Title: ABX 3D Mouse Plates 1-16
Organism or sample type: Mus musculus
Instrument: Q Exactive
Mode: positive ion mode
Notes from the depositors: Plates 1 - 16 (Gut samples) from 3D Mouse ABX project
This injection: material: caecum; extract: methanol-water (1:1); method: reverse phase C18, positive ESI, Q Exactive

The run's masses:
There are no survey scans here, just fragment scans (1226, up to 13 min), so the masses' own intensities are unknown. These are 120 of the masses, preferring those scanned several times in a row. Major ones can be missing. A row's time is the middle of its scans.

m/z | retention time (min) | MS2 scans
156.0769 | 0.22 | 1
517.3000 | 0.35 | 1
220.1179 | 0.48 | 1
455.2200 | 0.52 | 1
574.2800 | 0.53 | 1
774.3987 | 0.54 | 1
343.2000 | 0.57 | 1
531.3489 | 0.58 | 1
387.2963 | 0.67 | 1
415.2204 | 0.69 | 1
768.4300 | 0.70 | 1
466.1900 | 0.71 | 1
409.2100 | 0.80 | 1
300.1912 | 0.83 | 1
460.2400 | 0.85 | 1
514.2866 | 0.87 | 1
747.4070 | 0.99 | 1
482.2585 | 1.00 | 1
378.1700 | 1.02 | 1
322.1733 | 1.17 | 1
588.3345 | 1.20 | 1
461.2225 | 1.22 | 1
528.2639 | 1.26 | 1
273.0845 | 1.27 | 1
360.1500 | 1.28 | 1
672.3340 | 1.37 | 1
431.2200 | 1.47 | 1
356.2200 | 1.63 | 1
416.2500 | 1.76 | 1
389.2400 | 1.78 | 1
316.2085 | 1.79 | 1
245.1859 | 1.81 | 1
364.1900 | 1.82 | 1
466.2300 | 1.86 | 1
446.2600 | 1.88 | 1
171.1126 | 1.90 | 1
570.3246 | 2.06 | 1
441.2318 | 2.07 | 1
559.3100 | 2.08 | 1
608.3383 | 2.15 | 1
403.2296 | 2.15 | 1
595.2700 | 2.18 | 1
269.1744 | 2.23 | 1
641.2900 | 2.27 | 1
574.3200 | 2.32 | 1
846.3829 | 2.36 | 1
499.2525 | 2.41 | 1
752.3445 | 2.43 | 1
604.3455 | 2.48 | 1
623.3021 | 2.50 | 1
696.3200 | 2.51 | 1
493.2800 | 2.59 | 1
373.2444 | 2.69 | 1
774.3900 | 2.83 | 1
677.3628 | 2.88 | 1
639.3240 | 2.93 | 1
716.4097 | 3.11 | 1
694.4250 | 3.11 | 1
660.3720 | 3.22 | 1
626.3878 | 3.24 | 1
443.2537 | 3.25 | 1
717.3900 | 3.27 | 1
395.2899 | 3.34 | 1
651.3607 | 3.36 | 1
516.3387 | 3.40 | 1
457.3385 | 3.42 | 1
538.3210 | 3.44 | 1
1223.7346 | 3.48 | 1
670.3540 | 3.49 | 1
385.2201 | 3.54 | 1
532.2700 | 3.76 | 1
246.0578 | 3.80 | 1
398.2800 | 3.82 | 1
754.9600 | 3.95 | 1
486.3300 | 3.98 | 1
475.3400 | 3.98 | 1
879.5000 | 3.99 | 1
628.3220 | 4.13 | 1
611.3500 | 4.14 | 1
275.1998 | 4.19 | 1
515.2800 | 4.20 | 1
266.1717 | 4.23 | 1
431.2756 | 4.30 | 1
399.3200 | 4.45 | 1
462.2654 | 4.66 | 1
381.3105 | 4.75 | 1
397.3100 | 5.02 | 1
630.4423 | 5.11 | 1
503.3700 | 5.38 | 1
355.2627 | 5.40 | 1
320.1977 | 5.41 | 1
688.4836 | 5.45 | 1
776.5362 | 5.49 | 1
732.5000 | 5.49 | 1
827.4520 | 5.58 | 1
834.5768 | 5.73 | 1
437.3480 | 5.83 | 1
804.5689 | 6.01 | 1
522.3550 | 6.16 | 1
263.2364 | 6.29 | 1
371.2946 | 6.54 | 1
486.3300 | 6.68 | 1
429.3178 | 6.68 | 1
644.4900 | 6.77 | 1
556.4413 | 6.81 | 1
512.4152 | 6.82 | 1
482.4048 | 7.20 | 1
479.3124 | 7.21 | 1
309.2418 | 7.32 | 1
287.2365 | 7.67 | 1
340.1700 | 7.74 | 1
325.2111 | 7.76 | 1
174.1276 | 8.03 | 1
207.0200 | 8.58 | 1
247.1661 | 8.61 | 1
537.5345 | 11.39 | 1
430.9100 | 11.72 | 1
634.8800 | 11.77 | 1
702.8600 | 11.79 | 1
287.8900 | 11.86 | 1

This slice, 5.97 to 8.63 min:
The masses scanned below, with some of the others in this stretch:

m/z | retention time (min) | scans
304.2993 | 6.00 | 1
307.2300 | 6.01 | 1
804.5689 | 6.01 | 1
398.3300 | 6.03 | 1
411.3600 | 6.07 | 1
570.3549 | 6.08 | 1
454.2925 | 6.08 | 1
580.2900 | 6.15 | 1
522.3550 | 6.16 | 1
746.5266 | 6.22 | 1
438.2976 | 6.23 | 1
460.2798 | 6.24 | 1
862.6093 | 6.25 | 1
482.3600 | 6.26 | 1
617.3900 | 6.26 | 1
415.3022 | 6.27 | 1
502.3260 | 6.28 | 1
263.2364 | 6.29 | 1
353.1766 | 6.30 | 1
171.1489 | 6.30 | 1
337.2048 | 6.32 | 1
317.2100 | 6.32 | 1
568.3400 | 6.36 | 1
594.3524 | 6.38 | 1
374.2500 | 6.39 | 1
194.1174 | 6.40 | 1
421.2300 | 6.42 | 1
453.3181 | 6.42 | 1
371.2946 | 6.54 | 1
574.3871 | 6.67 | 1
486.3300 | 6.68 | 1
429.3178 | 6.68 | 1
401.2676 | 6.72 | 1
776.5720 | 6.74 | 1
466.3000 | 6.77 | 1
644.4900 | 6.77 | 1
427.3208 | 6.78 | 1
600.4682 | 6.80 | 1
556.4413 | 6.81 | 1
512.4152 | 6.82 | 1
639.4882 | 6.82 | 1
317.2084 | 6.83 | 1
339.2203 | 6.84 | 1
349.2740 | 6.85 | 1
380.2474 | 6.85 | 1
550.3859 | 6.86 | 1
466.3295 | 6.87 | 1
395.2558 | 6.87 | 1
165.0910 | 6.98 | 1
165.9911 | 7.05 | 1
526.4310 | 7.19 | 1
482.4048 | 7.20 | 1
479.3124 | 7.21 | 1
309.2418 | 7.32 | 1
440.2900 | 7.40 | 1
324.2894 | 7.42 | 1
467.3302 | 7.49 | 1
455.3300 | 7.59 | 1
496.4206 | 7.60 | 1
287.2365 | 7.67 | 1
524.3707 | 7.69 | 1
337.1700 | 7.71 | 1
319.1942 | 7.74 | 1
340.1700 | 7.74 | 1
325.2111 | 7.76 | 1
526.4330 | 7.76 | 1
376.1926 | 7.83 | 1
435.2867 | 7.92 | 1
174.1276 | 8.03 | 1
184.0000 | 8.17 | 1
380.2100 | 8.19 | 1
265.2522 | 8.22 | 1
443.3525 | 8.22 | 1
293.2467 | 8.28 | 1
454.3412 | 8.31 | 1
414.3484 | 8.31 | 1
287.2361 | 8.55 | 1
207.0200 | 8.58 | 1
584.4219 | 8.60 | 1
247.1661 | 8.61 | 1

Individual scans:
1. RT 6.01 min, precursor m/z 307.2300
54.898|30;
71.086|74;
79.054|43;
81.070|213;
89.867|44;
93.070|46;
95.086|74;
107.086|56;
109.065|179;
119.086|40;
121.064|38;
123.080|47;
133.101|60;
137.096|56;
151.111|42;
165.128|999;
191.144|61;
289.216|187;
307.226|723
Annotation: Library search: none. Formula candidates: C16H35O3S+ 0.45. Low-mass fragments fit 107.086 C8H11+, 95.086 C7H11+, 81.070 C6H9+, 71.086 C5H11+.

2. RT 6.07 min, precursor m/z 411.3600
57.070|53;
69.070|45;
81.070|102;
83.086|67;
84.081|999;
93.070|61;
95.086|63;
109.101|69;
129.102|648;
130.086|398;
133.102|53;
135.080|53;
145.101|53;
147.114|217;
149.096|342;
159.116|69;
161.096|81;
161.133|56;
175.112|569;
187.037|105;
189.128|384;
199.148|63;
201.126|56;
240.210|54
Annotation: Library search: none. Formula: undetermined. Low-mass fragments fit 161.133 C12H17+, 149.096 C10H13O+, 145.101 C11H13+, 133.102 C10H13+, 130.086 C6H12NO2+, 109.101 C8H13+, 95.086 C7H11+, 93.070 C7H9+, 84.081 C5H10N+, 83.086 C6H11+, 81.070 C6H9+, 57.070 C4H9+. Possible markers: 84.081 (lysine or pipecolate immonium).

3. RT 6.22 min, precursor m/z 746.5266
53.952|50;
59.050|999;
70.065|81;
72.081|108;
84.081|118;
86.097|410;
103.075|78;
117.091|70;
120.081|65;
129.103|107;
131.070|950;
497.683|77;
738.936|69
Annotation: Ion formula probably C36H76NO14+.
Peaks: 59.050 C3H7O+; 103.075 C5H11O2+; 117.091 C6H13O2+; 131.070 C6H11O3+

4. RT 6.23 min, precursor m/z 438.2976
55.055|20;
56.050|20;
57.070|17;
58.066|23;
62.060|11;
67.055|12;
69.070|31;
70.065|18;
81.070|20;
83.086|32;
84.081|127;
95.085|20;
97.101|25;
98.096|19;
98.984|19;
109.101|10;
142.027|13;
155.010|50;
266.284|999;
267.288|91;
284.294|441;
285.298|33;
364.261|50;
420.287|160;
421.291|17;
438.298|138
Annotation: [M+H]+ of LPE O-16:1, C21H44NO6P; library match, given at the level the spectrum supports. Double-bond position and branching are not determined. Class: ether lysophosphatidylethanolamine.
Peaks: 81.070 C6H9+; 83.086 C6H11+; 84.081 C5H10N+; 95.085 C7H11+; 97.101 C7H13+; 98.096 C6H12N+; 98.984 H4O4P+; 142.027 C2H9NO4P+; 155.010 C3H8O5P+; 266.284 C18H36N+ (loss of C3H9O6P); 284.294 C18H38NO+ (loss of C3H7O5P); 364.261 C18H39NO4P+ (loss of C3H6O2); 420.287 C21H43NO5P+ (loss of H2O); 438.298 precursor

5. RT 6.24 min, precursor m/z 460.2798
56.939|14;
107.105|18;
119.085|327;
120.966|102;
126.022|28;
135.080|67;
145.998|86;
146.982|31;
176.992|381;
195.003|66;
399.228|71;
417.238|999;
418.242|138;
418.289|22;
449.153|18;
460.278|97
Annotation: Comes out with scan 4, and together they fit one molecule, C21H44NO6P, as [M+H]+ there and [M+Na]+ here. Tentatively the lipid LPE O-16:1 (C21H44NO6P, [M+Na]+).
Peaks: 119.085 C9H11+; 135.080 C9H11O+; 145.998 C2H6NNaO3P+; 176.992 C3H7NaO5P+; 195.003 C3H9NaO6P+; 399.228 C19H37NaO5P+ (loss of C2H7NO); 417.238 C19H39NaO6P+ (loss of C2H5N); 460.278 precursor

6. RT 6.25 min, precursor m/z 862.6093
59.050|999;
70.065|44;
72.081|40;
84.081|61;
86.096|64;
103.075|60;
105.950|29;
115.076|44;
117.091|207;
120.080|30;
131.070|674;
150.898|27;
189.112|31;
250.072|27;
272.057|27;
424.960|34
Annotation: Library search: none. Formula: undetermined. Low-mass fragments fit 131.070 C6H11O3+, 117.091 C6H13O2+, 103.075 C5H11O2+, 86.096 C5H12N+, 84.081 C5H10N+, 59.050 C3H7O+.

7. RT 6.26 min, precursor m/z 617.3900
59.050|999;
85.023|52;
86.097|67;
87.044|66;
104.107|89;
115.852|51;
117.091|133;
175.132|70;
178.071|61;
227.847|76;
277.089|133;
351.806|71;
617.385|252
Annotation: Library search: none. Formula candidates: C33H53N4O7+ 0.12. Low-mass fragments fit 117.091 C6H13O2+, 104.107 C5H14NO+, 87.044 C4H7O2+, 86.097 C5H12N+, 59.050 C3H7O+.

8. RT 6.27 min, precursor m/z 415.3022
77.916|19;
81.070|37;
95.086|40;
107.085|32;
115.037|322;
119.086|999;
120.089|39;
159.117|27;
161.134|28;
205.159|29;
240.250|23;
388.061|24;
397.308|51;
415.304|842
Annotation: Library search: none. Formula: undetermined. Low-mass fragments fit 119.086 C9H11+.

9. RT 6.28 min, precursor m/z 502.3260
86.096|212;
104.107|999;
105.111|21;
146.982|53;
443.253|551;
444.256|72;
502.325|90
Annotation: Likely formula C24H50NO6P ([M+Na]+, ion C24H50NNaO6P+). Likely class: Glycerophospholipids.
Peaks: 86.096 C5H12N+; 104.107 C5H14NO+; 146.982 C2H5NaO4P+; 443.253 C21H41NaO6P+ (loss of C3H9N); 502.325 precursor

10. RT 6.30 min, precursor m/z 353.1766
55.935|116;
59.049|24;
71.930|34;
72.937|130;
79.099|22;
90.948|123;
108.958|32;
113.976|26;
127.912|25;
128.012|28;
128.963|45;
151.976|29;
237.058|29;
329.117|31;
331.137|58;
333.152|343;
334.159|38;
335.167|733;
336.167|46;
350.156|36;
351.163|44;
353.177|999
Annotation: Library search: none. Formula candidates: C20H22FN4O+ 0.53. The first would be C20H21FN4O as [M+H]+. Mass differences fit H2O to 335.167.

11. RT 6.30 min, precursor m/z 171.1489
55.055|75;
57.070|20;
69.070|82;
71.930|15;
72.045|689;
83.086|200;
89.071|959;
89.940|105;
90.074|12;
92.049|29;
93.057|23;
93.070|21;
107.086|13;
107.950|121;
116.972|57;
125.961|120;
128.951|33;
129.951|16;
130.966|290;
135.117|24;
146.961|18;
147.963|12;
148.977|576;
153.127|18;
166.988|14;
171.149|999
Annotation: [M+H]+ of C9H18N2O; a weak lead is 3-Cyclohexyl-1,1-dimethylurea, CN(C)C(=O)NC1CCCCC1 or something close to it.
Peaks: 55.055 C4H7+ (loss of C5H12N2O); 69.070 C5H9+ (loss of C4H10N2O); 72.045 C3H6NO+ (loss of C6H13N); 83.086 C6H11+ (loss of C3H8N2O); 89.071 C3H9N2O+ (loss of C6H10); 171.149 precursor
Ranked candidates for C9H18N2O [M+H]+: 3-Cyclohexyl-1,1-dimethylurea, CN(C)C(=O)NC1CCCCC1: 0.35; not listed: 0.65

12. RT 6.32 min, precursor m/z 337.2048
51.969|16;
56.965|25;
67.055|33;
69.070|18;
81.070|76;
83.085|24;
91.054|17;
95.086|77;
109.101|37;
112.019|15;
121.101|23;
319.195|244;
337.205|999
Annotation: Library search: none. Formula: undetermined. Mass differences fit H2O to 319.195. Low-mass fragments fit 121.101 C9H13+, 109.101 C8H13+, 95.086 C7H11+, 91.054 C7H7+, 83.085 C6H11+, 81.070 C6H9+, 69.070 C5H9+, 67.055 C5H7+.

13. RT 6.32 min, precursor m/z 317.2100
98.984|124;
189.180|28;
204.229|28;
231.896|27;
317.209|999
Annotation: Ion formula probably C18H30NaO3+. A better scan would help confirm this.

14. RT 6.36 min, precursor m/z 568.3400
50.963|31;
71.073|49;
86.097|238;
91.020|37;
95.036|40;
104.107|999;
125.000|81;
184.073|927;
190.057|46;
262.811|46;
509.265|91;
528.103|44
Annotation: Tentatively the lipid LPC 22:6 (C30H50NO7P, [M+H]+).
Peaks: 86.097 C5H12N+; 104.107 C5H14NO+; 125.000 C2H6O4P+; 184.073 C5H15NO4P+; 509.265 C27H42O7P+ (loss of C3H9N)

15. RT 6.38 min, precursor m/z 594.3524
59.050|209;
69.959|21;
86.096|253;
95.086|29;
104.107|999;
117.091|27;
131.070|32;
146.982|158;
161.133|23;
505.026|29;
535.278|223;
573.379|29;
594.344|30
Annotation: Tentatively the lipid LPC 22:4 (C30H54NO7P, [M+Na]+).
Peaks: 59.050 C3H7O+; 86.096 C5H12N+; 104.107 C5H14NO+; 146.982 C2H5NaO4P+; 535.278 C27H45NaO7P+ (loss of C3H9N)

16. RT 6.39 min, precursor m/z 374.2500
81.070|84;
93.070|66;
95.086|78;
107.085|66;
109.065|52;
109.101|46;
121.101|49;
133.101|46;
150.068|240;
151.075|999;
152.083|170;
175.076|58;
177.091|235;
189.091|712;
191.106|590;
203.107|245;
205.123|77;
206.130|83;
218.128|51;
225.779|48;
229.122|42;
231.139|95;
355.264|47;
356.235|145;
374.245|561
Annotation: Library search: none. Formula: undetermined. Low-mass fragments fit 109.065 C7H9O+, 107.085 C8H11+, 95.086 C7H11+, 93.070 C7H9+, 81.070 C6H9+.

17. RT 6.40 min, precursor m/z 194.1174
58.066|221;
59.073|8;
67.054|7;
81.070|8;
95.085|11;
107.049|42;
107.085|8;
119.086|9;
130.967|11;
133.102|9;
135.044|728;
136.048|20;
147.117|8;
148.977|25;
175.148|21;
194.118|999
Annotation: [M]+ of C11H16NO2; best candidate, uncertain: (4-carboxyphenyl)methyl-trimethylazanium, C[N+](C)(C)Cc1ccc(C(=O)O)cc1.
Peaks: 58.066 C3H8N+ (loss of C8H8O2); 107.049 C7H7O+ (loss of C4H9NO); 135.044 C8H7O2+ (loss of C3H9N); 194.118 precursor
Ranked candidates for C11H16NO2 [M]+: (4-carboxyphenyl)methyl-trimethylazanium, C[N+](C)(C)Cc1ccc(C(=O)O)cc1: 0.57; (3-carboxyphenyl)methyl-trimethylazanium, C[N+](C)(C)Cc1cccc(C(=O)O)c1: 0.06; not listed: 0.37

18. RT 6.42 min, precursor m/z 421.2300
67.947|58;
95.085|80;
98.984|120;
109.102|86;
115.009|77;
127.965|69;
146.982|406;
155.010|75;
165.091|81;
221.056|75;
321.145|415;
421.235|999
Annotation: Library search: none. Formula: undetermined. Low-mass fragments fit 165.091 C10H13O2+, 109.102 C8H13+, 95.085 C7H11+.

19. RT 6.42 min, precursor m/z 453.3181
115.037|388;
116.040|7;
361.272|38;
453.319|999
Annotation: Likely formula C24H46O6 ([M+Na]+, ion C24H46NaO6+).
Peaks: 115.037 C3H8NaO3+; 361.272 C21H38NaO3+ (loss of C3H8O3); 453.319 precursor

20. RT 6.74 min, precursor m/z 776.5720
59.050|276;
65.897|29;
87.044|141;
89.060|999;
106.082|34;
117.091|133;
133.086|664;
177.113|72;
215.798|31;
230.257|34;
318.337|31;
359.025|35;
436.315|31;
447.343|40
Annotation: Ion formula probably C38H82NO14+.
Peaks: 59.050 C3H7O+; 87.044 C4H7O2+; 89.060 C4H9O2+; 117.091 C6H13O2+; 133.086 C6H13O3+; 177.113 C8H17O4+
Ranked candidates for C38H78O14 [M+NH4]+: CCCCCCCCCCCCOCCOCCOCCOCCOCCOCCOCCOCCOCCOCCOCCOCCOCCO: 0.46; not listed: 0.54

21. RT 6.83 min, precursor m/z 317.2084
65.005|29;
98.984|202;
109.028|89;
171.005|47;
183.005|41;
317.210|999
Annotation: Ion formula probably C18H30NaO3+.
Peaks: 109.028 C6H5O2+; 317.210 precursor

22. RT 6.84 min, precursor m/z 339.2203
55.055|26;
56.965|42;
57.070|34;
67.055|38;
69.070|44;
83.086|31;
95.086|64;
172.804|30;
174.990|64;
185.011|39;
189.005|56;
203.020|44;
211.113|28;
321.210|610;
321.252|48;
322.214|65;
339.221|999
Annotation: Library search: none. Formula: undetermined. Mass differences fit H2O to 321.210. Low-mass fragments fit 95.086 C7H11+, 83.086 C6H11+, 69.070 C5H9+, 67.055 C5H7+, 57.070 C4H9+.

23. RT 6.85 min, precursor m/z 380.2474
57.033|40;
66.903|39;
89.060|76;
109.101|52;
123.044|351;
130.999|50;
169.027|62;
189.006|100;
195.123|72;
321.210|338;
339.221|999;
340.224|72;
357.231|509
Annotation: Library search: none. Formula: undetermined. Low-mass fragments fit 123.044 C7H7O2+, 109.101 C8H13+, 89.060 C4H9O2+.

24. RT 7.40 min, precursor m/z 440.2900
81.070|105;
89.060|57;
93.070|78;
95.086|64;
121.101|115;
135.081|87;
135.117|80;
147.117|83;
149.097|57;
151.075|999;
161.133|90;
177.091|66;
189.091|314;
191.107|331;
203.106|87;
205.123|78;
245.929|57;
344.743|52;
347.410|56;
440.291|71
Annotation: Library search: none. Formula: undetermined. Low-mass fragments fit 161.133 C12H17+, 149.097 C10H13O+, 147.117 C11H15+, 135.117 C10H15+, 135.081 C9H11O+, 121.101 C9H13+, 95.086 C7H11+, 93.070 C7H9+, 89.060 C4H9O2+, 81.070 C6H9+.

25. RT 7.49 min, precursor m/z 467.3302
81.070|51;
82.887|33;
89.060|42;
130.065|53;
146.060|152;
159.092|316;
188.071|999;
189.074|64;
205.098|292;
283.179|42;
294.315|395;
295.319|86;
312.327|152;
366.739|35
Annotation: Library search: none. Formula candidates: C26H47N2O3S+ 0.73. The first would be C26H46N2O3S as [M+H]+. Under C26H47N2O3S+: fragment formulas: 312.327 C20H42NO+, 294.315 C20H40N+, 205.098 C11H13N2O2+, 188.071 C11H10NO2+, 159.092 C10H11N2+, 146.060 C9H8NO+, 130.065 C9H8N+, 81.070 C6H9+.

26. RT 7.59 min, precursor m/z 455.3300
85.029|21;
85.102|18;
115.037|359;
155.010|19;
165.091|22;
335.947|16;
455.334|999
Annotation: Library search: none. Formula: undetermined. Low-mass fragments fit 85.102 C6H13+, 85.029 C4H5O2+.

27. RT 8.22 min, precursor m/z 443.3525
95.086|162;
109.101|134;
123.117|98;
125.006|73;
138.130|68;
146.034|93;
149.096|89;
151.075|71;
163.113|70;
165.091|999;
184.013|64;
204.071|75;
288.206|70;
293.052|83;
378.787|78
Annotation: Ion formula probably C29H47O3+.
Peaks: 95.086 C7H11+; 109.101 C8H13+; 123.117 C9H15+; 149.096 C10H13O+; 151.075 C9H11O2+; 163.113 C11H15O+; 165.091 C10H13O2+
Ranked candidates for C29H48O4 [M+H-H2O]+: 13'-carboxy-alpha-tocopherol, Cc1c(C)c2c(c(C)c1O)CCC(C)(CCCC(C)CCCC(C)CCCC(C)C(=O)O)O2: 0.15; not listed: 0.85

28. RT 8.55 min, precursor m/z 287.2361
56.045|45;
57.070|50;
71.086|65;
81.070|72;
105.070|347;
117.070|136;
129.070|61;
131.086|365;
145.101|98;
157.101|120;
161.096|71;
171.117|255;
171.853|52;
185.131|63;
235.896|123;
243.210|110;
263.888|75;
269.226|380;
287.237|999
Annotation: Likely formula C20H32O2 ([M+H-H2O]+, ion C20H31O+).
Peaks: 57.070 C4H9+; 71.086 C5H11+; 81.070 C6H9+; 105.070 C8H9+ (loss of C12H22O); 117.070 C9H9+ (loss of C11H22O); 129.070 C10H9+ (loss of C10H22O); 131.086 C10H11+ (loss of C10H20O); 145.101 C11H13+ (loss of C9H18O); 157.101 C12H13+ (loss of C8H18O); 161.096 C11H13O+ (loss of C9H18); 171.117 C13H15+ (loss of C7H16O); 243.210 C18H27+ (loss of C2H4O); 269.226 C20H29+ (loss of H2O); 287.237 precursor

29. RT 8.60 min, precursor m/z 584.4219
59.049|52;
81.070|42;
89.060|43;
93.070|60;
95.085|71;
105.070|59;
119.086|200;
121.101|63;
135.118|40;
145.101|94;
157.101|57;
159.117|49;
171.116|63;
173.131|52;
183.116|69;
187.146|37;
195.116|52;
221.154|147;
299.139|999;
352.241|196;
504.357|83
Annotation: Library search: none. Formula: undetermined. Low-mass fragments fit 171.116 C13H15+, 157.101 C12H13+, 145.101 C11H13+, 121.101 C9H13+, 119.086 C9H11+, 105.070 C8H9+, 95.085 C7H11+, 93.070 C7H9+, 59.049 C3H7O+.

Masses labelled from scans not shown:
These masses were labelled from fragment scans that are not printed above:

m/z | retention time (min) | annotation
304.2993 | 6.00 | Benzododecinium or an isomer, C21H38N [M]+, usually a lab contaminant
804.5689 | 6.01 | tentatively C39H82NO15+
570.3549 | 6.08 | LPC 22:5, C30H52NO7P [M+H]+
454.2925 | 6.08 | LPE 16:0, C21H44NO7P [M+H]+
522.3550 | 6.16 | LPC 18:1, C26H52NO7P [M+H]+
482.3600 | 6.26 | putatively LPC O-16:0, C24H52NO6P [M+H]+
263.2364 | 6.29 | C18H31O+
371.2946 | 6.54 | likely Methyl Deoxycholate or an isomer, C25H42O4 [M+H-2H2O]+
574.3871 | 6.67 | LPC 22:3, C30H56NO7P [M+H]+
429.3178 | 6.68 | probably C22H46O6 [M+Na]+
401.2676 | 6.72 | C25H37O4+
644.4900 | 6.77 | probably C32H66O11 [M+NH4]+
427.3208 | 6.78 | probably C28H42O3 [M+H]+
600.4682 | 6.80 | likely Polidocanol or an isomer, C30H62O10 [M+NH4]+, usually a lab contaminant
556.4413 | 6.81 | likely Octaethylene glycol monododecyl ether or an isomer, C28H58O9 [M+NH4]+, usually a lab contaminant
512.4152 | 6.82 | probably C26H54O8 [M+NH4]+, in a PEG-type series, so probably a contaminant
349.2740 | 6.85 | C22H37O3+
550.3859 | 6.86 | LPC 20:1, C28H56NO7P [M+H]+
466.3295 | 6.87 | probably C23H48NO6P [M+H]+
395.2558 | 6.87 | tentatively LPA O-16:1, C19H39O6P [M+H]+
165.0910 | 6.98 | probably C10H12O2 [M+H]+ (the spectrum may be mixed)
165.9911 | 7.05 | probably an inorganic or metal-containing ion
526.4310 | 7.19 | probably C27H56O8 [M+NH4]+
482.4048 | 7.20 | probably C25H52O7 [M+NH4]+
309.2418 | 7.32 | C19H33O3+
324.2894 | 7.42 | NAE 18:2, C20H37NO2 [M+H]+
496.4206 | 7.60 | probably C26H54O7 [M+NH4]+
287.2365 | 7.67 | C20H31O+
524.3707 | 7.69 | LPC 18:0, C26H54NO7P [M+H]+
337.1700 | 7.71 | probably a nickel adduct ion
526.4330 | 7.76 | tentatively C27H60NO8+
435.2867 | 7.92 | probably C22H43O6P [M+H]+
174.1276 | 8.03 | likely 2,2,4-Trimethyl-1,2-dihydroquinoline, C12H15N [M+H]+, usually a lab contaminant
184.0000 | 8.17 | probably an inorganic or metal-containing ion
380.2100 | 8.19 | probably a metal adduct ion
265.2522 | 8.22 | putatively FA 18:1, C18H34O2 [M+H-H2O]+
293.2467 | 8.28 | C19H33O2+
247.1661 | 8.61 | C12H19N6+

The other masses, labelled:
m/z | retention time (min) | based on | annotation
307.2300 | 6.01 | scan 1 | no label
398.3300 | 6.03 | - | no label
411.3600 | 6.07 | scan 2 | no label
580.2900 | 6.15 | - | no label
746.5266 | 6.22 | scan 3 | tentatively C36H76NO14+
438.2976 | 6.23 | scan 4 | putatively LPE O-16:1, C21H44NO6P [M+H]+
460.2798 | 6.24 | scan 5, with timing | probably [M+Na]+ of the molecule that gives 438.2976 (putatively LPE O-16:1)
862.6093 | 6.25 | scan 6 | no label
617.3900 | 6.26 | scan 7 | no label
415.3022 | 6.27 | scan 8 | no label
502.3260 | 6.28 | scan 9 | probably C24H50NO6P [M+Na]+
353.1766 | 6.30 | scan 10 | no label
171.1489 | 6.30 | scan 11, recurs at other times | tentatively 3-Cyclohexyl-1,1-dimethylurea or an isomer, C9H18N2O [M+H]+ (perhaps background, or a peak's tail)
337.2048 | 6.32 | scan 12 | no label
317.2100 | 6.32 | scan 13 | tentatively C18H30NaO3+
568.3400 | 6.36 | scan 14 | tentatively LPC 22:6, C30H50NO7P [M+H]+
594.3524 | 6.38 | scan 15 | tentatively LPC 22:4, C30H54NO7P [M+Na]+
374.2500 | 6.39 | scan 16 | no label
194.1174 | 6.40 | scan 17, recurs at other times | tentatively (4-carboxyphenyl)methyl-trimethylazanium, C11H16NO2 [M]+, usually a lab contaminant (perhaps background, or a peak's tail)
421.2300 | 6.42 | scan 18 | no label
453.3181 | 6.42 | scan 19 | probably C24H46O6 [M+Na]+
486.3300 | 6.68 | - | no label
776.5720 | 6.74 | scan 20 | tentatively C38H82NO14+
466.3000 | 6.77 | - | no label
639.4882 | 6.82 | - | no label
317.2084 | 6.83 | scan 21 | tentatively C18H30NaO3+
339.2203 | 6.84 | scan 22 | no label
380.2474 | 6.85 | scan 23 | no label
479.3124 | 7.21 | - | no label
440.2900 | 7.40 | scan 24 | no label
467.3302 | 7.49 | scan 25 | no label
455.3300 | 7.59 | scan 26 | no label
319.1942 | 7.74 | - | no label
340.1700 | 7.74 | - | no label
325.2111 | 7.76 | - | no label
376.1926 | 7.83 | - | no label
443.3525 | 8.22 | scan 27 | tentatively C29H47O3+
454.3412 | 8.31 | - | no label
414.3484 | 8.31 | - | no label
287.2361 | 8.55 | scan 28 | probably C20H32O2 [M+H-H2O]+
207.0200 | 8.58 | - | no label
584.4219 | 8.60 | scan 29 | no label

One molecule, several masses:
- At 6.23 min, 2 masses probably come from one molecule, putatively LPE O-16:1 (C21H44NO6P): 438.2976 [M+H]+ and 460.2798 [M+Na]+.